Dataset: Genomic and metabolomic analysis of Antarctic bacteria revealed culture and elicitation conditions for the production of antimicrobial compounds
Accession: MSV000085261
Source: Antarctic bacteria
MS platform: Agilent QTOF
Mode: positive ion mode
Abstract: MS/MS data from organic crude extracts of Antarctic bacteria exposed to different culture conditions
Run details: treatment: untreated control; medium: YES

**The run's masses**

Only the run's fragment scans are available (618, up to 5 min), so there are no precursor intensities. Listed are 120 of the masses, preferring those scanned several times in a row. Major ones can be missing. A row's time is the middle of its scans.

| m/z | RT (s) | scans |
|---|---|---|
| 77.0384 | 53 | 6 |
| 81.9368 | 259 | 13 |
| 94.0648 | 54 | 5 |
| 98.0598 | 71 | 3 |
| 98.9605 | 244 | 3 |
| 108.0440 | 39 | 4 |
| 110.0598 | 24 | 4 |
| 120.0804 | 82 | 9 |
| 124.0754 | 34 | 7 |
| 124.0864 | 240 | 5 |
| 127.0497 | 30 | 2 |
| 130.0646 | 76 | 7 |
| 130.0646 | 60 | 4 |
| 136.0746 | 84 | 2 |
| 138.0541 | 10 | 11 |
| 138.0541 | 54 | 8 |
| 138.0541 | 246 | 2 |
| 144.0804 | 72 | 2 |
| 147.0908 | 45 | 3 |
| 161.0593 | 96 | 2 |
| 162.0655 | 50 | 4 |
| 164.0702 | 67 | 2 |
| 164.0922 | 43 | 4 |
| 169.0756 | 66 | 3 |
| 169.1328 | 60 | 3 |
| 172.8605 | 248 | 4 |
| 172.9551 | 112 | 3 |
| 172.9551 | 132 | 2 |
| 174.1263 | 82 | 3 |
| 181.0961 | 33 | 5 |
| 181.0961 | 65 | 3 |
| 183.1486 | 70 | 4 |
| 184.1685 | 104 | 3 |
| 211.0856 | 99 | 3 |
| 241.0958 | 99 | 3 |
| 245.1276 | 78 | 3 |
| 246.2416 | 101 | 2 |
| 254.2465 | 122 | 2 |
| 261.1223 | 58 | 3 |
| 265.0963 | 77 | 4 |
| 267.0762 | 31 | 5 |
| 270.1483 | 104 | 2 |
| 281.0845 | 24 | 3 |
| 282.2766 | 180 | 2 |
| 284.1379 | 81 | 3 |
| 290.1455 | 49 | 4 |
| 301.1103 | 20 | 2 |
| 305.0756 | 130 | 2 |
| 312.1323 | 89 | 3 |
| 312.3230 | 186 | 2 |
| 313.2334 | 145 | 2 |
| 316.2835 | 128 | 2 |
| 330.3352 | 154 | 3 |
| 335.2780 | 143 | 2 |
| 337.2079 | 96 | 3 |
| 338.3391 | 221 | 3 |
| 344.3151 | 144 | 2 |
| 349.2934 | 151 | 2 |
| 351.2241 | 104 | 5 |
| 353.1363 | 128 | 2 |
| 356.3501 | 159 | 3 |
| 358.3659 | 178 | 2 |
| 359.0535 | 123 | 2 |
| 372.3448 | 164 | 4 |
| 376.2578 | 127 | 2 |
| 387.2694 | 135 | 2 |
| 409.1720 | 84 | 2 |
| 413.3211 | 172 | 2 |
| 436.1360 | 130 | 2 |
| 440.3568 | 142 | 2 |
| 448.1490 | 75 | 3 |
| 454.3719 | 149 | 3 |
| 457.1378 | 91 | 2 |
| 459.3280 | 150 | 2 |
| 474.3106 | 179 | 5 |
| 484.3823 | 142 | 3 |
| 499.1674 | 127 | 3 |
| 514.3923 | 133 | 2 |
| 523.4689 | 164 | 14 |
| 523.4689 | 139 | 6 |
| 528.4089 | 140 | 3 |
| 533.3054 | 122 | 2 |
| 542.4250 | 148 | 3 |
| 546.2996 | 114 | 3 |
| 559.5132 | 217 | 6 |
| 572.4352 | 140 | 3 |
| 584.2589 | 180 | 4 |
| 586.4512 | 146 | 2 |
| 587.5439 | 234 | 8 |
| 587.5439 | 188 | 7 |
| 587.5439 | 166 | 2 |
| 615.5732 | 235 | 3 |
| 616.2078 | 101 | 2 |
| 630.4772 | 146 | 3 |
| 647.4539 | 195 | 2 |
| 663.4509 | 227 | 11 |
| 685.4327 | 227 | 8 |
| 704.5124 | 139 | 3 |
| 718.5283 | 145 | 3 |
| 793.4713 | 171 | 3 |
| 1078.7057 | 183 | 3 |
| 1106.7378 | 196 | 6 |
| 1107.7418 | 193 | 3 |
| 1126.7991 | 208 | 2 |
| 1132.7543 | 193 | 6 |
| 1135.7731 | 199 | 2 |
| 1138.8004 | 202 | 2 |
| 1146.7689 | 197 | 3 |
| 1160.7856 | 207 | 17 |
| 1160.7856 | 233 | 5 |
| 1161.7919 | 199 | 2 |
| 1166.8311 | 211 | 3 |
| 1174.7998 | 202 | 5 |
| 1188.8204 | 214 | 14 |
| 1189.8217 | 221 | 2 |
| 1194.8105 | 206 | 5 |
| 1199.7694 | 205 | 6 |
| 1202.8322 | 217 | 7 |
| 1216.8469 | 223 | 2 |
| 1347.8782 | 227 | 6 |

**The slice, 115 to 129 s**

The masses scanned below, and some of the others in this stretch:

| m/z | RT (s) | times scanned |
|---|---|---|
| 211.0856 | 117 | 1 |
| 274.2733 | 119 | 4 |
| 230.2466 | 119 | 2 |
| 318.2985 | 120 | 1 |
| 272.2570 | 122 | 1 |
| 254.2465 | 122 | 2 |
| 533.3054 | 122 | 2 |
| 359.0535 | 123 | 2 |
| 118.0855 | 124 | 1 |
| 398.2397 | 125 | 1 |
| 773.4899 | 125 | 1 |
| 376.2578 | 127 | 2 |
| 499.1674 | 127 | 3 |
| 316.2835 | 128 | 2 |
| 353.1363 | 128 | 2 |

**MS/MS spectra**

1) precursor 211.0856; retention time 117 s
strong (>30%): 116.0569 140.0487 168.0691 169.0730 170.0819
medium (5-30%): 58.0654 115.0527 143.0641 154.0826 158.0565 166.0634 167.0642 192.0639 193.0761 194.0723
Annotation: Composition C13H11N2O+; not identified further. A better scan would help confirm this.

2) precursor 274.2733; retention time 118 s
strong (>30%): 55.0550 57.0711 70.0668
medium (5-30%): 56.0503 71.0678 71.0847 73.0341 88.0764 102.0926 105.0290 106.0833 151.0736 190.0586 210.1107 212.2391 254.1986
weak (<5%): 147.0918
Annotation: Likely formula C16H32O2 ([M+NH4]+, ion C16H36NO2+). A better scan would help confirm this.
Peak assignments:
- 55.0550: C4H7+
- 57.0711: C4H9+
- 71.0847: C5H11+

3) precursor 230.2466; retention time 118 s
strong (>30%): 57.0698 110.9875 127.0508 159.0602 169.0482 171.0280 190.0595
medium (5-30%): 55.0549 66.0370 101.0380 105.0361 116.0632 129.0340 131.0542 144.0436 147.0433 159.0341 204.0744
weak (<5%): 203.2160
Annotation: Composition C14H32NO+; not identified further. A better scan would help confirm this. Some main peaks are unassigned, so the spectrum may be mixed.

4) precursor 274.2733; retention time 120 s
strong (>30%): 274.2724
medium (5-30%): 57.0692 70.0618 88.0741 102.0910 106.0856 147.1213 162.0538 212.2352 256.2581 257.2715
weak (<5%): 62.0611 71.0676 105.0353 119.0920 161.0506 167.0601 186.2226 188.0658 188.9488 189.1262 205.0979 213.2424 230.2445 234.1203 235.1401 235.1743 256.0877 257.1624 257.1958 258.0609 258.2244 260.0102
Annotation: Tentatively Lauryldiethanolamine, CCCCCCCCCCCCN(CCO)CCO or a related isomer (C16H35NO2, [M+H]+). Class: Organonitrogen compounds.
Peak assignments:
- 57.0692: C4H9+
- 62.0611: C2H8NO+
- 88.0741: C4H10NO+ (loss of C12H26O)
- 102.0910: C5H12NO+ (loss of C11H24O)
- 106.0856: C4H12NO2+ (loss of C12H24)
- 186.2226: C12H28N+ (loss of C4H8O2)
- 212.2352: C14H30N+ (loss of C2H6O2)
- 274.2724: precursor

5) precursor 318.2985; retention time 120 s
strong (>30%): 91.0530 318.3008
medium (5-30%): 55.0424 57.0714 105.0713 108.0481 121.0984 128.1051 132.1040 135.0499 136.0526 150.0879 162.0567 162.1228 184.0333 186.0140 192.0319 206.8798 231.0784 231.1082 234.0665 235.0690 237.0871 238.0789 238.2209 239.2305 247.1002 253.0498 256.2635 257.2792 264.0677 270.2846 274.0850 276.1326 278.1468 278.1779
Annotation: Tentative composition C18H40NO3+. Some main peaks are unassigned, so the spectrum may be mixed.

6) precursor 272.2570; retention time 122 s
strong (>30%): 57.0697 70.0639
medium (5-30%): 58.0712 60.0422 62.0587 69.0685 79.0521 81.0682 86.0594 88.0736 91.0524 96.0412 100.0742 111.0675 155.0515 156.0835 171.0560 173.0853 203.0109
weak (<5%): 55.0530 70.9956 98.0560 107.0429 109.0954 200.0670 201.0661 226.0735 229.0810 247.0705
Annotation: Likely formula C16H33NO2 ([M+H]+, ion C16H34NO2+).
Peak assignments:
- 55.0530: C4H7+
- 57.0697: C4H9+
- 62.0587: C2H8NO+
- 69.0685: C5H9+
- 70.0639: C4H8N+
- 81.0682: C6H9+
- 86.0594: C4H8NO+ (loss of C12H26O)
- 91.0524: C7H7+
- 100.0742: C5H10NO+ (loss of C11H24O)
Candidates for C16H33NO2 [M+H]+, with the chance of each:
- 46% delmopinol, CCCC(CCC)CCCC1COCCN1CCO
- 54% none of these

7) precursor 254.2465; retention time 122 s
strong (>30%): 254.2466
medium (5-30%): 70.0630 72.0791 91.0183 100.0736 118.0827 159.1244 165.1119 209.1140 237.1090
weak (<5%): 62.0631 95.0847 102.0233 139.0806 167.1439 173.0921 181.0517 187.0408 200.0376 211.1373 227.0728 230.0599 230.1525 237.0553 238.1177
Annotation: Composition C16H32NO+; not identified further. A better scan would help confirm this.

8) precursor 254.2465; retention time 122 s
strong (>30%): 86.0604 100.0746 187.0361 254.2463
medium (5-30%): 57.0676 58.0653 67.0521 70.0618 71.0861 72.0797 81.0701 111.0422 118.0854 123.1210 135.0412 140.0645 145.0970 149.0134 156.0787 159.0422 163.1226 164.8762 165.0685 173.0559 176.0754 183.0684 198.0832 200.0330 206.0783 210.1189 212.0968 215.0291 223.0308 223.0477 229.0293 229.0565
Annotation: Tentative composition C16H32NO+. Some main peaks are unassigned, so the spectrum may be mixed.

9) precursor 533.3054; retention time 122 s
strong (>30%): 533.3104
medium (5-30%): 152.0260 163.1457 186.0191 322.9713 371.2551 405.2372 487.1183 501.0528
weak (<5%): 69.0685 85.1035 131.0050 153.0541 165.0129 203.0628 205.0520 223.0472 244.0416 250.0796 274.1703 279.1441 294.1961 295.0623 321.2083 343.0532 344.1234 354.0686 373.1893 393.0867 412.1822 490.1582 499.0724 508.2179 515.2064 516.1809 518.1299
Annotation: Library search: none. Formula: undetermined. Mass differences fit C6H10O5 to 371.2551. Low-mass fragments fit 69.0685 C5H9+.

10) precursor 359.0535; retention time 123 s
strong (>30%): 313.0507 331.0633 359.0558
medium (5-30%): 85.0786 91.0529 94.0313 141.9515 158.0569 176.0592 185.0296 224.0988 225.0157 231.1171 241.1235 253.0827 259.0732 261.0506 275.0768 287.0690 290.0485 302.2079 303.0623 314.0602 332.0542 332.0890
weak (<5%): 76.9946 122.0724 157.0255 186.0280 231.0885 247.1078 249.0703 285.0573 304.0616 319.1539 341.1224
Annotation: Tentative composition C21H11O6+.

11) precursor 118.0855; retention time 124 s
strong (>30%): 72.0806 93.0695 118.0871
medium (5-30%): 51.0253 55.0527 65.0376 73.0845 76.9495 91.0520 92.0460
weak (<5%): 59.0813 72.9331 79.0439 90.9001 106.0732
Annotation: Composition C5H12NO2+; not identified further.

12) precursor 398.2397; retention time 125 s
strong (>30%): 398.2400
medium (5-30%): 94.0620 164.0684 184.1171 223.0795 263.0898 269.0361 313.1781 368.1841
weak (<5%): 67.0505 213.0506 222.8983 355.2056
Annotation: Likely formula C21H33N3O3 ([M+Na]+, ion C21H33N3NaO3+). This ion alone may not settle the call.
Peak assignments:
- 213.0506: C11H10NaO3+ (loss of C10H23N3)
- 398.2400: precursor

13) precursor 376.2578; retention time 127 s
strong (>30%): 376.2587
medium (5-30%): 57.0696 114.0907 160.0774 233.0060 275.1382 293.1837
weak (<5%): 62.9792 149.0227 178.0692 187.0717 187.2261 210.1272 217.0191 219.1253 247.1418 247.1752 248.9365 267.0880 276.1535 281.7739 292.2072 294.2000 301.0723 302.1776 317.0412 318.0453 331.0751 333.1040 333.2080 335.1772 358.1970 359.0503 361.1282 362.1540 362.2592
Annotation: Appears at about the same time as scan 12, and together they fit one molecule, C21H33N3O3, as [M+Na]+ there and [M+H]+ here. That would make the ion C21H34N3O3+.

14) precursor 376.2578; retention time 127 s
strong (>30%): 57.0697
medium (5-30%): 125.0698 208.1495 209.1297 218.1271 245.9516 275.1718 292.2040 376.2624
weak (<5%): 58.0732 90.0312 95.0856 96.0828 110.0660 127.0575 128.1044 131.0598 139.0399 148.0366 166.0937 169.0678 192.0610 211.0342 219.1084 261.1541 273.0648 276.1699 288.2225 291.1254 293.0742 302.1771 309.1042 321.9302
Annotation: Appears at about the same time as scan 12, and the two masses fit one molecule, C21H33N3O3, as [M+Na]+ there and [M+H]+ here. That would make the ion C21H34N3O3+.
Peak assignments:
- 57.0697: C4H9+
- 125.0698: C6H9N2O+
- 209.1297: C11H17N2O2+ (loss of C10H17NO)
- 218.1271: C12H16N3O+ (loss of C9H18O2)
- 275.1718: C16H23N2O2+ (loss of C5H11NO)
- 376.2624: precursor
Candidates for C21H33N3O3 [M+H]+, with the chance of each:
- 26% CC(C)(C)C(=O)Nc1cc(NC(=O)C(C)(C)C)cc(NC(=O)C(C)(C)C)c1
- 74% none of these

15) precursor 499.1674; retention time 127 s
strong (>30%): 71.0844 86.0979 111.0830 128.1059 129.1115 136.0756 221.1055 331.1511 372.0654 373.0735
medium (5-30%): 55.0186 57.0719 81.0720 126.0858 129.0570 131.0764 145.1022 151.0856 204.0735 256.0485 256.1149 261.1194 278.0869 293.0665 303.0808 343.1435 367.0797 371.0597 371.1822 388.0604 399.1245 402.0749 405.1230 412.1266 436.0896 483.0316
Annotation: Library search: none. Formula: undetermined. Low-mass fragments fit 129.1115 C5H13N4+, 71.0844 C5H11+, 55.0186 C3H3O+.

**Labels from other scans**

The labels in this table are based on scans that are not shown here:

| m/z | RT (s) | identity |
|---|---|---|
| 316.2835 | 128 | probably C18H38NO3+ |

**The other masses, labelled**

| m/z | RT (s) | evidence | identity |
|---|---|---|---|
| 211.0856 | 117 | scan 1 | probably C13H11N2O+ |
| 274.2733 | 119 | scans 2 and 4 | tentatively Lauryldiethanolamine or an isomer, C16H35NO2 [M+H]+, usually a lab contaminant |
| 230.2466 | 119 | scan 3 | probably C14H32NO+ (the spectrum may be mixed) |
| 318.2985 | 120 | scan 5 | tentatively C18H40NO3+ (the spectrum may be mixed) |
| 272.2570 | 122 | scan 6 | probably C16H33NO2 [M+H]+ |
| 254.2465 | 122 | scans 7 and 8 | probably C16H32NO+ |
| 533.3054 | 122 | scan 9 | unlabelled |
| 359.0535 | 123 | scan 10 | tentatively C21H11O6+ |
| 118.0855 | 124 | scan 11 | probably C5H12NO2+ |
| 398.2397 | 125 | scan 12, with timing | probably [M+Na]+ of the molecule that gives 376.2578 (C21H33N3O3) |
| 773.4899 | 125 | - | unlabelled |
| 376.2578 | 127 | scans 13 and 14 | probably C21H33N3O3 [M+H]+ |
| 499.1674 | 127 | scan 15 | unlabelled |
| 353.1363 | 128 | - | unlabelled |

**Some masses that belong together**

- At 127 s, 2 masses probably come from one molecule, C21H33N3O3: 376.2578 [M+H]+ and 398.2397 [M+Na]+.